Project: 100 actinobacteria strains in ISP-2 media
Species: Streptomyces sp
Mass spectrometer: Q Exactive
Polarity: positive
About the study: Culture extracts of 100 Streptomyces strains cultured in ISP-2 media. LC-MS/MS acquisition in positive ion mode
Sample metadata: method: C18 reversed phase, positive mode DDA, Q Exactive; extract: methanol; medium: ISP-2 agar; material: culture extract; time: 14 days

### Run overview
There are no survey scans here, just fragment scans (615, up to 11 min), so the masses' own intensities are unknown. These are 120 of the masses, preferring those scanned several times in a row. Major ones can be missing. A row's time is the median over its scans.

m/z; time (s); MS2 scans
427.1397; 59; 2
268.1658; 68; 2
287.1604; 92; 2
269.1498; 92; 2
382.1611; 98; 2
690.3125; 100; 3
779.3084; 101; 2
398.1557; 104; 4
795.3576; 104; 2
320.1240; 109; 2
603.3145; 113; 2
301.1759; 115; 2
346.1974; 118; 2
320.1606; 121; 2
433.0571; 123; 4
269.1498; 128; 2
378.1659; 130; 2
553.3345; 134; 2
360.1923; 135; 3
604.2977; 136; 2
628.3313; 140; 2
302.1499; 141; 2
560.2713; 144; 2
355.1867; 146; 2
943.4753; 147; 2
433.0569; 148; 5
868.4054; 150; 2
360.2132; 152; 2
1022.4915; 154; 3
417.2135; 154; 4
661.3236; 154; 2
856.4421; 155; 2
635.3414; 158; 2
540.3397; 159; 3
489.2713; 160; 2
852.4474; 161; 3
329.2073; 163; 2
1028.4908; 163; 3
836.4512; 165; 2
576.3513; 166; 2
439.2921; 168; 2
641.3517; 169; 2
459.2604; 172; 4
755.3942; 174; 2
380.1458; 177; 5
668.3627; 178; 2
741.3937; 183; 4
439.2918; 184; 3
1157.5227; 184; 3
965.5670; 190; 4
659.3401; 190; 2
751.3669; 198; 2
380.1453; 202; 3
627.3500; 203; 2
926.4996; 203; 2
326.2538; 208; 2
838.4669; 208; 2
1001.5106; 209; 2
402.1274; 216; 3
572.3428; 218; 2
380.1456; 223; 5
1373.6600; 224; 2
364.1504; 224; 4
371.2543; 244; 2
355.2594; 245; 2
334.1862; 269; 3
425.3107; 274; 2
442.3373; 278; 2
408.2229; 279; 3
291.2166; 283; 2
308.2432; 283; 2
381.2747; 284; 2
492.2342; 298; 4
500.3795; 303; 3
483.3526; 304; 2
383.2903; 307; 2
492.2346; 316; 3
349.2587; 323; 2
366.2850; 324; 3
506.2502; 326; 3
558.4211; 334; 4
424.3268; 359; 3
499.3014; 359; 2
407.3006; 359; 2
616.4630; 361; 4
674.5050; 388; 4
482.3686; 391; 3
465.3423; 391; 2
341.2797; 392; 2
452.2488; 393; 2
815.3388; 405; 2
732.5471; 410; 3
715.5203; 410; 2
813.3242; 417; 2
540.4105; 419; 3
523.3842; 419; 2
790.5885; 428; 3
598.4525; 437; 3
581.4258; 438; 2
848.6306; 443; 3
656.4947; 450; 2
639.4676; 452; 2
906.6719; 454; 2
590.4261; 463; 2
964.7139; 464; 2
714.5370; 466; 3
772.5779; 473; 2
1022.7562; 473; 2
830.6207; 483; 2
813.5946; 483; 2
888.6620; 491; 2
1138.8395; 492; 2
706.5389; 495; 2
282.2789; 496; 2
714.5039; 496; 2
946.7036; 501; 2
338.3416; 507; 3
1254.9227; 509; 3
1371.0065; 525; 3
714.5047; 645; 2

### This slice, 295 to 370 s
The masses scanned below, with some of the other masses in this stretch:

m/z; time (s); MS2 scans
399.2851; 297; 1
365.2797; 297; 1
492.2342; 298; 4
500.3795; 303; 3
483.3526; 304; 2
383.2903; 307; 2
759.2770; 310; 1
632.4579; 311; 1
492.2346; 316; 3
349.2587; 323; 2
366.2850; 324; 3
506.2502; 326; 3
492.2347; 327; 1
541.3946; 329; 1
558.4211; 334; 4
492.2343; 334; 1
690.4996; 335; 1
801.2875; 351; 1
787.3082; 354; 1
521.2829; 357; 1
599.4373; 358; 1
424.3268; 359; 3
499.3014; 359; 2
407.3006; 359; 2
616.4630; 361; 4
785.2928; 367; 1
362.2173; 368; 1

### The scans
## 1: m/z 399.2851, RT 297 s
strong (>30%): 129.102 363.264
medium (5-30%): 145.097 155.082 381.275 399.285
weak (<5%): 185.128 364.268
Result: Ion formula probably C21H39N2O5+.
Peaks: 129.102 = C6H13N2O+; 145.097 = C6H13N2O2+; 155.082 = C7H11N2O2+; 185.128 = C9H17N2O2+; 363.264 = C21H35N2O3+; 381.275 = C21H37N2O4+; 399.285 = C21H39N2O5+ precursor

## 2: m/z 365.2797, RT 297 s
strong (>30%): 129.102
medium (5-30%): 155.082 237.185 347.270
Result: Ion C21H37N2O3+, likely [M+H]+ of C21H36N2O3; structure open. Class: Carboxylic acids and derivatives.
Peaks: 129.102 = C6H13N2O+; 155.082 = C7H11N2O2+; 237.185 = C15H25O2+; 347.270 = C21H35N2O2+

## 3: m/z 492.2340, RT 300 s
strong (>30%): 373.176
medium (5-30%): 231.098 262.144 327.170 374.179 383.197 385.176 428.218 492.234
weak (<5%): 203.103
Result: Ion C24H34N3O8+, likely [M+H]+ of C24H33N3O8; structure open. Class: Carboxylic acids and derivatives.
Peaks: 203.103 = C8H15N2O4+; 231.098 = C9H15N2O5+; 262.144 = C15H20NO3+; 327.170 = C19H23N2O3+; 373.176 = C20H25N2O5+; 383.197 = C22H27N2O4+; 385.176 = C21H25N2O5+; 428.218 = C23H30N3O5+; 492.234 = C24H34N3O8+ precursor

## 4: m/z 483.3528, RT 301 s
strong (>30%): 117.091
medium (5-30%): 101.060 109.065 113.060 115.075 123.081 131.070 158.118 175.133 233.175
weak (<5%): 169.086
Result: [M+H]+ of C24H50O9; best candidate, uncertain: PPG (8), CC(O)COC(C)COC(C)COC(C)COC(C)COC(C)COC(C)COC(C)CO. Class: Organooxygen compounds.
Peaks: 101.060 = C5H9O2+; 109.065 = C7H9O+; 113.060 = C6H9O2+; 115.075 = C6H11O2+; 117.091 = C6H13O2+; 123.081 = C8H11O+; 131.070 = C6H11O3+; 169.086 = C9H13O3+; 175.133 = C9H19O3+; 233.175 = C12H25O4+
Ranked candidates for C24H50O9 [M+H]+: PPG (8), CC(O)COC(C)COC(C)COC(C)COC(C)COC(C)COC(C)COC(C)CO 0.69; not listed 0.31

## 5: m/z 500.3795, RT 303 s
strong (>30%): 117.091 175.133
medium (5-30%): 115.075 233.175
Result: Comes out with scan 4, and together they fit one molecule, C24H50O9, as [M+H]+ there and [M+NH4]+ here. Likely PPG (8), CC(O)COC(C)COC(C)COC(C)COC(C)COC(C)COC(C)COC(C)CO (C24H50O9, [M+NH4]+). Class: Organooxygen compounds.
Peaks: 115.075 = C6H11O2+; 117.091 = C6H13O2+; 175.133 = C9H19O3+; 233.175 = C12H25O4+
Ranked candidates for C24H50O9 [M+NH4]+: PPG (8), CC(O)COC(C)COC(C)COC(C)COC(C)COC(C)COC(C)COC(C)CO 0.77; OCCCOCCCOCCCOCCCOCCCOCCCOCCCOCCCO 0.05; CC(O)COC(C)COC(C)COC(C)COCC(C)OCC(C)OCC(C)OCC(C)O 0.04; not listed 0.14

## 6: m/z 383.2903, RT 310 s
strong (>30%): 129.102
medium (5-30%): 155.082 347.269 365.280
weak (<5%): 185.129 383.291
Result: Ion C21H39N2O4+, likely [M+H]+ of C21H38N2O4; structure open. Class: Carboxylic acids and derivatives.
Peaks: 129.102 = C6H13N2O+; 155.082 = C7H11N2O2+; 185.129 = C9H17N2O2+; 347.269 = C21H35N2O2+; 365.280 = C21H37N2O3+; 383.291 = C21H39N2O4+ precursor

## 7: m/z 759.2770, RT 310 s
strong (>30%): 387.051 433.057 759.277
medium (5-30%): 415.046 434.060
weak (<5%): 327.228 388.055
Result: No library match. Tentative formulas, best first: C40H43N2O13+, score 0.27; C28H47N4O20+, score 0.12.

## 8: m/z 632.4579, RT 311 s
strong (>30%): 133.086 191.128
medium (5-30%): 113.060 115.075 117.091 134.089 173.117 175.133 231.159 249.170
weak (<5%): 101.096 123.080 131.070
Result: Ion C30H66NO12+, likely [M+NH4]+ of C30H62O12; structure open.
Peaks: 101.096 = C6H13O+; 113.060 = C6H9O2+; 115.075 = C6H11O2+; 117.091 = C6H13O2+; 123.080 = C8H11O+; 131.070 = C6H11O3+; 133.086 = C6H13O3+; 173.117 = C9H17O3+; 175.133 = C9H19O3+; 191.128 = C9H19O4+; 231.159 = C12H23O4+; 249.170 = C12H25O5+

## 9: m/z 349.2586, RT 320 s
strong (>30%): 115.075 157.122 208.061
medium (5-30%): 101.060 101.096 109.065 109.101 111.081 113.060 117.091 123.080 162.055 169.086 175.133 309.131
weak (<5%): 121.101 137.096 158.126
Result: Ion formula C18H37O6+; adduct and structure open.
Peaks: 101.060 = C5H9O2+; 101.096 = C6H13O+; 109.065 = C7H9O+; 109.101 = C8H13+; 111.081 = C7H11O+; 113.060 = C6H9O2+; 115.075 = C6H11O2+; 117.091 = C6H13O2+; 121.101 = C9H13+; 123.080 = C8H11O+; 137.096 = C9H13O+; 157.122 = C9H17O2+; 169.086 = C9H13O3+; 175.133 = C9H19O3+

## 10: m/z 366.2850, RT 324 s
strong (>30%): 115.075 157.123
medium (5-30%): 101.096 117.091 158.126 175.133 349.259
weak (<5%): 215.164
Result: Ion C18H40NO6+, likely [M+NH4]+ of C18H36O6; structure open.
Peaks: 101.096 = C6H13O+; 115.075 = C6H11O2+; 117.091 = C6H13O2+; 157.123 = C9H17O2+; 175.133 = C9H19O3+; 349.259 = C18H37O6+
Ranked candidates for C18H36O6 [M+NH4]+: 1,5,9,13,17,21-hexaoxacyclotetracosane, C1COCCCOCCCOCCCOCCCOCCCOC1 0.08; CC1COC(C)COC(C)COC(C)COC(C)COC(C)CO1 0.08; not listed 0.84

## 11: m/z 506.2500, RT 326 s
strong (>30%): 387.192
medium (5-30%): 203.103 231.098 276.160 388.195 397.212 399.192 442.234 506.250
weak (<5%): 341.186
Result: Ion C25H36N3O8+, likely [M+H]+ of C25H35N3O8; structure open.
Peaks: 203.103 = C8H15N2O4+; 231.098 = C9H15N2O5+; 276.160 = C16H22NO3+; 341.186 = C20H25N2O3+; 387.192 = C21H27N2O5+; 397.212 = C23H29N2O4+; 399.192 = C22H27N2O5+; 442.234 = C24H32N3O5+; 506.250 = C25H36N3O8+ precursor

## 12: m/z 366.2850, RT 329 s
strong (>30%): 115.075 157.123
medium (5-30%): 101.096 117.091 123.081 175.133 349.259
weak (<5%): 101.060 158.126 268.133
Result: Ion C18H40NO6+, likely [M+NH4]+ of C18H36O6; structure open.
Peaks: 101.060 = C5H9O2+; 101.096 = C6H13O+; 115.075 = C6H11O2+; 117.091 = C6H13O2+; 123.081 = C8H11O+; 157.123 = C9H17O2+; 175.133 = C9H19O3+; 349.259 = C18H37O6+
Ranked candidates for C18H36O6 [M+NH4]+: 1,5,9,13,17,21-hexaoxacyclotetracosane, C1COCCCOCCCOCCCOCCCOCCCOC1 0.08; CC1COC(C)COC(C)COC(C)COC(C)COC(C)CO1 0.08; not listed 0.84

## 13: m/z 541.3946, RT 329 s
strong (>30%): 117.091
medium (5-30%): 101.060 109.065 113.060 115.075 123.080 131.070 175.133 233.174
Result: [M+H]+ of C27H56O10; best candidate, uncertain: PPG (9), CC(O)COC(C)COC(C)COC(C)COC(C)COC(C)COC(C)COC(C)COC(C)CO. Class: Organooxygen compounds.
Peaks: 101.060 = C5H9O2+; 109.065 = C7H9O+; 113.060 = C6H9O2+; 115.075 = C6H11O2+; 117.091 = C6H13O2+; 123.080 = C8H11O+; 131.070 = C6H11O3+; 175.133 = C9H19O3+; 233.174 = C12H25O4+
Ranked candidates for C27H56O10 [M+H]+: PPG (9), CC(O)COC(C)COC(C)COC(C)COC(C)COC(C)COC(C)COC(C)COC(C)CO 0.64; not listed 0.36

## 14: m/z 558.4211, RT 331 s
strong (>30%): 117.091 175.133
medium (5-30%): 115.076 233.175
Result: Comes out with scan 13, and together they fit one molecule, C27H56O10, as [M+H]+ there and [M+NH4]+ here. [M+NH4]+ of C27H56O10; best candidate, uncertain: PPG (9), CC(O)COC(C)COC(C)COC(C)COC(C)COC(C)COC(C)COC(C)COC(C)CO. Class: Organooxygen compounds.
Peaks: 115.076 = C6H11O2+; 117.091 = C6H13O2+; 175.133 = C9H19O3+; 233.175 = C12H25O4+
Ranked candidates for C27H56O10 [M+NH4]+: PPG (9), CC(O)COC(C)COC(C)COC(C)COC(C)COC(C)COC(C)COC(C)COC(C)CO 0.67; not listed 0.33

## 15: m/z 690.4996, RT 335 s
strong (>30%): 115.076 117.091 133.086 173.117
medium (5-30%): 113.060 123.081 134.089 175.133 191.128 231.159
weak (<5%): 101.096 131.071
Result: Ion C33H72NO13+, likely [M+NH4]+ of C33H68O13; structure open.
Peaks: 101.096 = C6H13O+; 113.060 = C6H9O2+; 115.076 = C6H11O2+; 117.091 = C6H13O2+; 123.081 = C8H11O+; 131.071 = C6H11O3+; 133.086 = C6H13O3+; 173.117 = C9H17O3+; 175.133 = C9H19O3+; 191.128 = C9H19O4+; 231.159 = C12H23O4+

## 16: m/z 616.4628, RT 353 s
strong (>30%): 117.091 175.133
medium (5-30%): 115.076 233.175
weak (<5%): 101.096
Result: PPG (10), CC(O)COC(C)COC(C)COC(C)COC(C)COC(C)COC(C)COC(C)COC(C)COC(C)CO or a close isomer (C30H62O11, [M+NH4]+). Class: Organooxygen compounds.
Peaks: 101.096 = C6H13O+; 115.076 = C6H11O2+; 117.091 = C6H13O2+; 175.133 = C9H19O3+; 233.175 = C12H25O4+
Ranked candidates for C30H62O11 [M+NH4]+: PPG (10), CC(O)COC(C)COC(C)COC(C)COC(C)COC(C)COC(C)COC(C)COC(C)COC(C)CO 0.47; CC(O)COC(C)COC(C)COC(C)COC(C)COCC(C)OCC(C)OCC(C)OCC(C)OCC(C)O 0.10; not listed 0.43

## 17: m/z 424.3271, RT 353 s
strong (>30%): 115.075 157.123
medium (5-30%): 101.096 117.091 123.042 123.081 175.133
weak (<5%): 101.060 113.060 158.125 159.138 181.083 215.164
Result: Ion C21H46NO7+, likely [M+NH4]+ of C21H42O7; structure open. Class: Organooxygen compounds.
Peaks: 101.060 = C5H9O2+; 101.096 = C6H13O+; 113.060 = C6H9O2+; 115.075 = C6H11O2+; 117.091 = C6H13O2+; 123.081 = C8H11O+; 157.123 = C9H17O2+; 159.138 = C9H19O2+; 175.133 = C9H19O3+; 215.164 = C12H23O3+
Ranked candidates for C21H42O7 [M+NH4]+: C=CCOCC(C)OCC(C)OCC(C)OCC(C)OCC(C)OCC(C)O 0.46; not listed 0.54

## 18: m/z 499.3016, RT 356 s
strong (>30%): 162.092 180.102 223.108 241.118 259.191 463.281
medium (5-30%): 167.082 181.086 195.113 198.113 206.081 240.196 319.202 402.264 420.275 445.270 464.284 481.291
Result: Ion C25H43N2O8+, likely [M+H]+ of C25H42N2O8; structure open.
Peaks: 162.092 = C10H12NO+; 167.082 = C8H11N2O2+; 180.102 = C10H14NO2+; 181.086 = C10H13O3+; 195.113 = C10H15N2O2+; 198.113 = C10H16NO3+; 206.081 = C11H12NO3+; 223.108 = C11H15N2O3+; 240.196 = C14H26NO2+; 241.118 = C11H17N2O4+; 259.191 = C14H27O4+; 319.202 = C18H27N2O3+; 402.264 = C24H36NO4+; 420.275 = C24H38NO5+; 445.270 = C25H37N2O5+; 463.281 = C25H39N2O6+; 481.291 = C25H41N2O7+

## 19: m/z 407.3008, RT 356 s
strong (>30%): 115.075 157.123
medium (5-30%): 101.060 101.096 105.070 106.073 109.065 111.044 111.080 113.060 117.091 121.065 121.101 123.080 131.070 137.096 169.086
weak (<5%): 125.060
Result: Comes out with scan 17, and the two masses fit one molecule, C21H42O7, as [M+NH4]+ there and [M+H]+ here. The ion is then C21H43O7+.
Peaks: 101.060 = C5H9O2+; 101.096 = C6H13O+; 105.070 = C8H9+; 109.065 = C7H9O+; 111.044 = C6H7O2+; 111.080 = C7H11O+; 113.060 = C6H9O2+; 115.075 = C6H11O2+; 117.091 = C6H13O2+; 121.065 = C8H9O+; 121.101 = C9H13+; 123.080 = C8H11O+; 125.060 = C7H9O2+; 131.070 = C6H11O3+; 137.096 = C9H13O+; 157.123 = C9H17O2+; 169.086 = C9H13O3+

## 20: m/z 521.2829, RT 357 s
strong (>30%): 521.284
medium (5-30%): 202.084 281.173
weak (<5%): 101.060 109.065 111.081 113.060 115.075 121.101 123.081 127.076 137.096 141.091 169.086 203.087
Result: Comes out with scan 18, and the two masses fit one molecule, C25H42N2O8, as [M+H]+ there and [M+Na]+ here. The ion is then C25H42N2NaO8+.
Peaks: 101.060 = C5H9O2+; 109.065 = C7H9O+; 111.081 = C7H11O+; 113.060 = C6H9O2+; 115.075 = C6H11O2+; 121.101 = C9H13+; 123.081 = C8H11O+; 127.076 = C7H11O2+; 137.096 = C9H13O+; 141.091 = C8H13O2+; 169.086 = C9H13O3+; 202.084 = C10H13NNaO2+; 281.173 = C14H26NaO4+; 521.284 = C25H42N2NaO8+ precursor

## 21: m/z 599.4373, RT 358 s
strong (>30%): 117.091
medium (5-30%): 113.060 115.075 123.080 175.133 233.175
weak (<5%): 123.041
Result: Elutes with scan 16, and the two masses fit one molecule, C30H62O11, as [M+NH4]+ there and [M+H]+ here. [M+H]+ of C30H62O11; best candidate, uncertain: PPG (10), CC(O)COC(C)COC(C)COC(C)COC(C)COC(C)COC(C)COC(C)COC(C)COC(C)CO. Class: Organooxygen compounds.
Peaks: 113.060 = C6H9O2+; 115.075 = C6H11O2+; 117.091 = C6H13O2+; 123.080 = C8H11O+; 175.133 = C9H19O3+; 233.175 = C12H25O4+
Ranked candidates for C30H62O11 [M+H]+: PPG (10), CC(O)COC(C)COC(C)COC(C)COC(C)COC(C)COC(C)COC(C)COC(C)COC(C)CO 0.51; not listed 0.49

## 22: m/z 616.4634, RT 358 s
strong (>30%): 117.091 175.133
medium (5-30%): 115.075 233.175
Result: PPG (10), CC(O)COC(C)COC(C)COC(C)COC(C)COC(C)COC(C)COC(C)COC(C)COC(C)CO or a close isomer (C30H62O11, [M+NH4]+). Class: Organooxygen compounds.
Peaks: 115.075 = C6H11O2+; 117.091 = C6H13O2+; 175.133 = C9H19O3+; 233.175 = C12H25O4+
Ranked candidates for C30H62O11 [M+NH4]+: PPG (10), CC(O)COC(C)COC(C)COC(C)COC(C)COC(C)COC(C)COC(C)COC(C)COC(C)CO 0.48; CC(O)COC(C)COC(C)COC(C)COC(C)COCC(C)OCC(C)OCC(C)OCC(C)OCC(C)O 0.10; not listed 0.42

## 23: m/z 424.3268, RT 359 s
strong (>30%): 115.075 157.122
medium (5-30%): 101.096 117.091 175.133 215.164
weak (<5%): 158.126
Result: Ion C21H46NO7+, likely [M+NH4]+ of C21H42O7; structure open. Class: Organooxygen compounds.
Peaks: 101.096 = C6H13O+; 115.075 = C6H11O2+; 117.091 = C6H13O2+; 157.122 = C9H17O2+; 175.133 = C9H19O3+; 215.164 = C12H23O3+
Ranked candidates for C21H42O7 [M+NH4]+: C=CCOCC(C)OCC(C)OCC(C)OCC(C)OCC(C)OCC(C)O 0.46; not listed 0.54

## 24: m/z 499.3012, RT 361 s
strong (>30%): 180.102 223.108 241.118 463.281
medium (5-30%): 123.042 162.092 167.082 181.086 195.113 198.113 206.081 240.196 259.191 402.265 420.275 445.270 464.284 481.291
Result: Ion C25H43N2O8+, likely [M+H]+ of C25H42N2O8; structure open.
Peaks: 162.092 = C10H12NO+; 167.082 = C8H11N2O2+; 180.102 = C10H14NO2+; 181.086 = C10H13O3+; 195.113 = C10H15N2O2+; 198.113 = C10H16NO3+; 206.081 = C11H12NO3+; 223.108 = C11H15N2O3+; 240.196 = C14H26NO2+; 241.118 = C11H17N2O4+; 259.191 = C14H27O4+; 402.265 = C24H36NO4+; 420.275 = C24H38NO5+; 445.270 = C25H37N2O5+; 463.281 = C25H39N2O6+; 481.291 = C25H41N2O7+

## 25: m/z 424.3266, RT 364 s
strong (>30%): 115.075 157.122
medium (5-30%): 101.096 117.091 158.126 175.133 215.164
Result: Ion C21H46NO7+, likely [M+NH4]+ of C21H42O7; structure open. Class: Organooxygen compounds.
Peaks: 101.096 = C6H13O+; 115.075 = C6H11O2+; 117.091 = C6H13O2+; 157.122 = C9H17O2+; 175.133 = C9H19O3+; 215.164 = C12H23O3+
Ranked candidates for C21H42O7 [M+NH4]+: C=CCOCC(C)OCC(C)OCC(C)OCC(C)OCC(C)OCC(C)O 0.46; not listed 0.54

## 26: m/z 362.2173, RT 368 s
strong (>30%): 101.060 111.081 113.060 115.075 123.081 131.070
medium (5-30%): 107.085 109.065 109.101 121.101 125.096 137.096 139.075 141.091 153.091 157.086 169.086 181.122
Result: Ion C17H32NO7+, likely [M+NH4]+ of C17H28O7; structure open.
Peaks: 101.060 = C5H9O2+; 107.085 = C8H11+; 109.065 = C7H9O+; 109.101 = C8H13+; 111.081 = C7H11O+; 113.060 = C6H9O2+; 115.075 = C6H11O2+; 121.101 = C9H13+; 123.081 = C8H11O+; 125.096 = C8H13O+; 131.070 = C6H11O3+; 137.096 = C9H13O+; 139.075 = C8H11O2+; 141.091 = C8H13O2+; 153.091 = C9H13O2+; 157.086 = C8H13O3+; 169.086 = C9H13O3+; 181.122 = C11H17O2+

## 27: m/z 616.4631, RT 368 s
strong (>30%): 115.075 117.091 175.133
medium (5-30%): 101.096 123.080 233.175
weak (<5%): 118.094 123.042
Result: PPG (10), CC(O)COC(C)COC(C)COC(C)COC(C)COC(C)COC(C)COC(C)COC(C)COC(C)CO or a close isomer (C30H62O11, [M+NH4]+). Class: Organooxygen compounds.
Peaks: 101.096 = C6H13O+; 115.075 = C6H11O2+; 117.091 = C6H13O2+; 123.080 = C8H11O+; 175.133 = C9H19O3+; 233.175 = C12H25O4+
Ranked candidates for C30H62O11 [M+NH4]+: PPG (10), CC(O)COC(C)COC(C)COC(C)COC(C)COC(C)COC(C)COC(C)COC(C)COC(C)CO 0.46; CC(O)COC(C)COC(C)COC(C)COC(C)COCC(C)OCC(C)OCC(C)OCC(C)OCC(C)O 0.10; not listed 0.44

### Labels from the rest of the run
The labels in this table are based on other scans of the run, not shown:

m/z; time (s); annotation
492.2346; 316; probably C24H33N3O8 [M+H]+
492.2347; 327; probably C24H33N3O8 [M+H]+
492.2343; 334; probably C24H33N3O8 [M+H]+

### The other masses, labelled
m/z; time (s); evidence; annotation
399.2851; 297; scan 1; tentatively C21H39N2O5+
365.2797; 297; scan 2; probably C21H36N2O3 [M+H]+
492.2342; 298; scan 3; probably C24H33N3O8 [M+H]+
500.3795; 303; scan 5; likely PPG (8), C24H50O9 [M+NH4]+, usually a lab contaminant
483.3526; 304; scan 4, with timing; probably [M+H]+ of the molecule that gives 500.3795 (likely PPG (8)), usually a lab contaminant
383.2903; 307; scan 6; probably C21H38N2O4 [M+H]+
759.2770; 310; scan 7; unassigned
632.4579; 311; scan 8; probably C30H62O12 [M+NH4]+
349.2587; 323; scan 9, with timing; probably [M+H]+ of the molecule that gives 366.2850 (C18H36O6)
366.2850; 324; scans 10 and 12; probably C18H36O6 [M+NH4]+
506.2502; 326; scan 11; probably C25H35N3O8 [M+H]+
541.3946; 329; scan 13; tentatively PPG (9), C27H56O10 [M+H]+, usually a lab contaminant
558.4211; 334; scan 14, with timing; probably [M+NH4]+ of the molecule that gives 541.3946 (tentatively PPG (9)), usually a lab contaminant
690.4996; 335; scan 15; probably C33H68O13 [M+NH4]+
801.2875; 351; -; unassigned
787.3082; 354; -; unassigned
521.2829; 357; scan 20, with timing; probably [M+Na]+ of the molecule that gives 499.3014 (C25H42N2O8)
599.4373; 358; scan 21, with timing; probably [M+H]+ of the molecule that gives 616.4630 (PPG (10) or an isomer), usually a lab contaminant
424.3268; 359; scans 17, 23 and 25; probably C21H42O7 [M+NH4]+
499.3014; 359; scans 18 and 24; probably C25H42N2O8 [M+H]+
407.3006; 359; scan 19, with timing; probably [M+H]+ of the molecule that gives 424.3268 (C21H42O7)
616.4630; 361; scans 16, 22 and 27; PPG (10) or an isomer, C30H62O11 [M+NH4]+, usually a lab contaminant
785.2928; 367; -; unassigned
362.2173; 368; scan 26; probably C17H28O7 [M+NH4]+

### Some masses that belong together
- At 303 s, 2 masses probably come from one molecule, likely PPG (8) (C24H50O9), usually a lab contaminant: 500.3795 [M+NH4]+ and 483.3526 [M+H]+.
- At 324 s, 2 masses probably come from one molecule, C18H36O6: 366.2850 [M+NH4]+ and 349.2587 [M+H]+.
- At 329 s, 2 masses probably come from one molecule, tentatively PPG (9) (C27H56O10), usually a lab contaminant: 541.3946 [M+H]+ and 558.4211 [M+NH4]+.
- At 359 s, 2 masses probably come from one molecule, C21H42O7: 424.3268 [M+NH4]+ and 407.3006 [M+H]+.
- At 359 s, 2 masses probably come from one molecule, C25H42N2O8: 499.3014 [M+H]+ and 521.2829 [M+Na]+.
- At 361 s, 2 masses probably come from one molecule, PPG (10) or an isomer (C30H62O11), usually a lab contaminant: 616.4630 [M+NH4]+ and 599.4373 [M+H]+.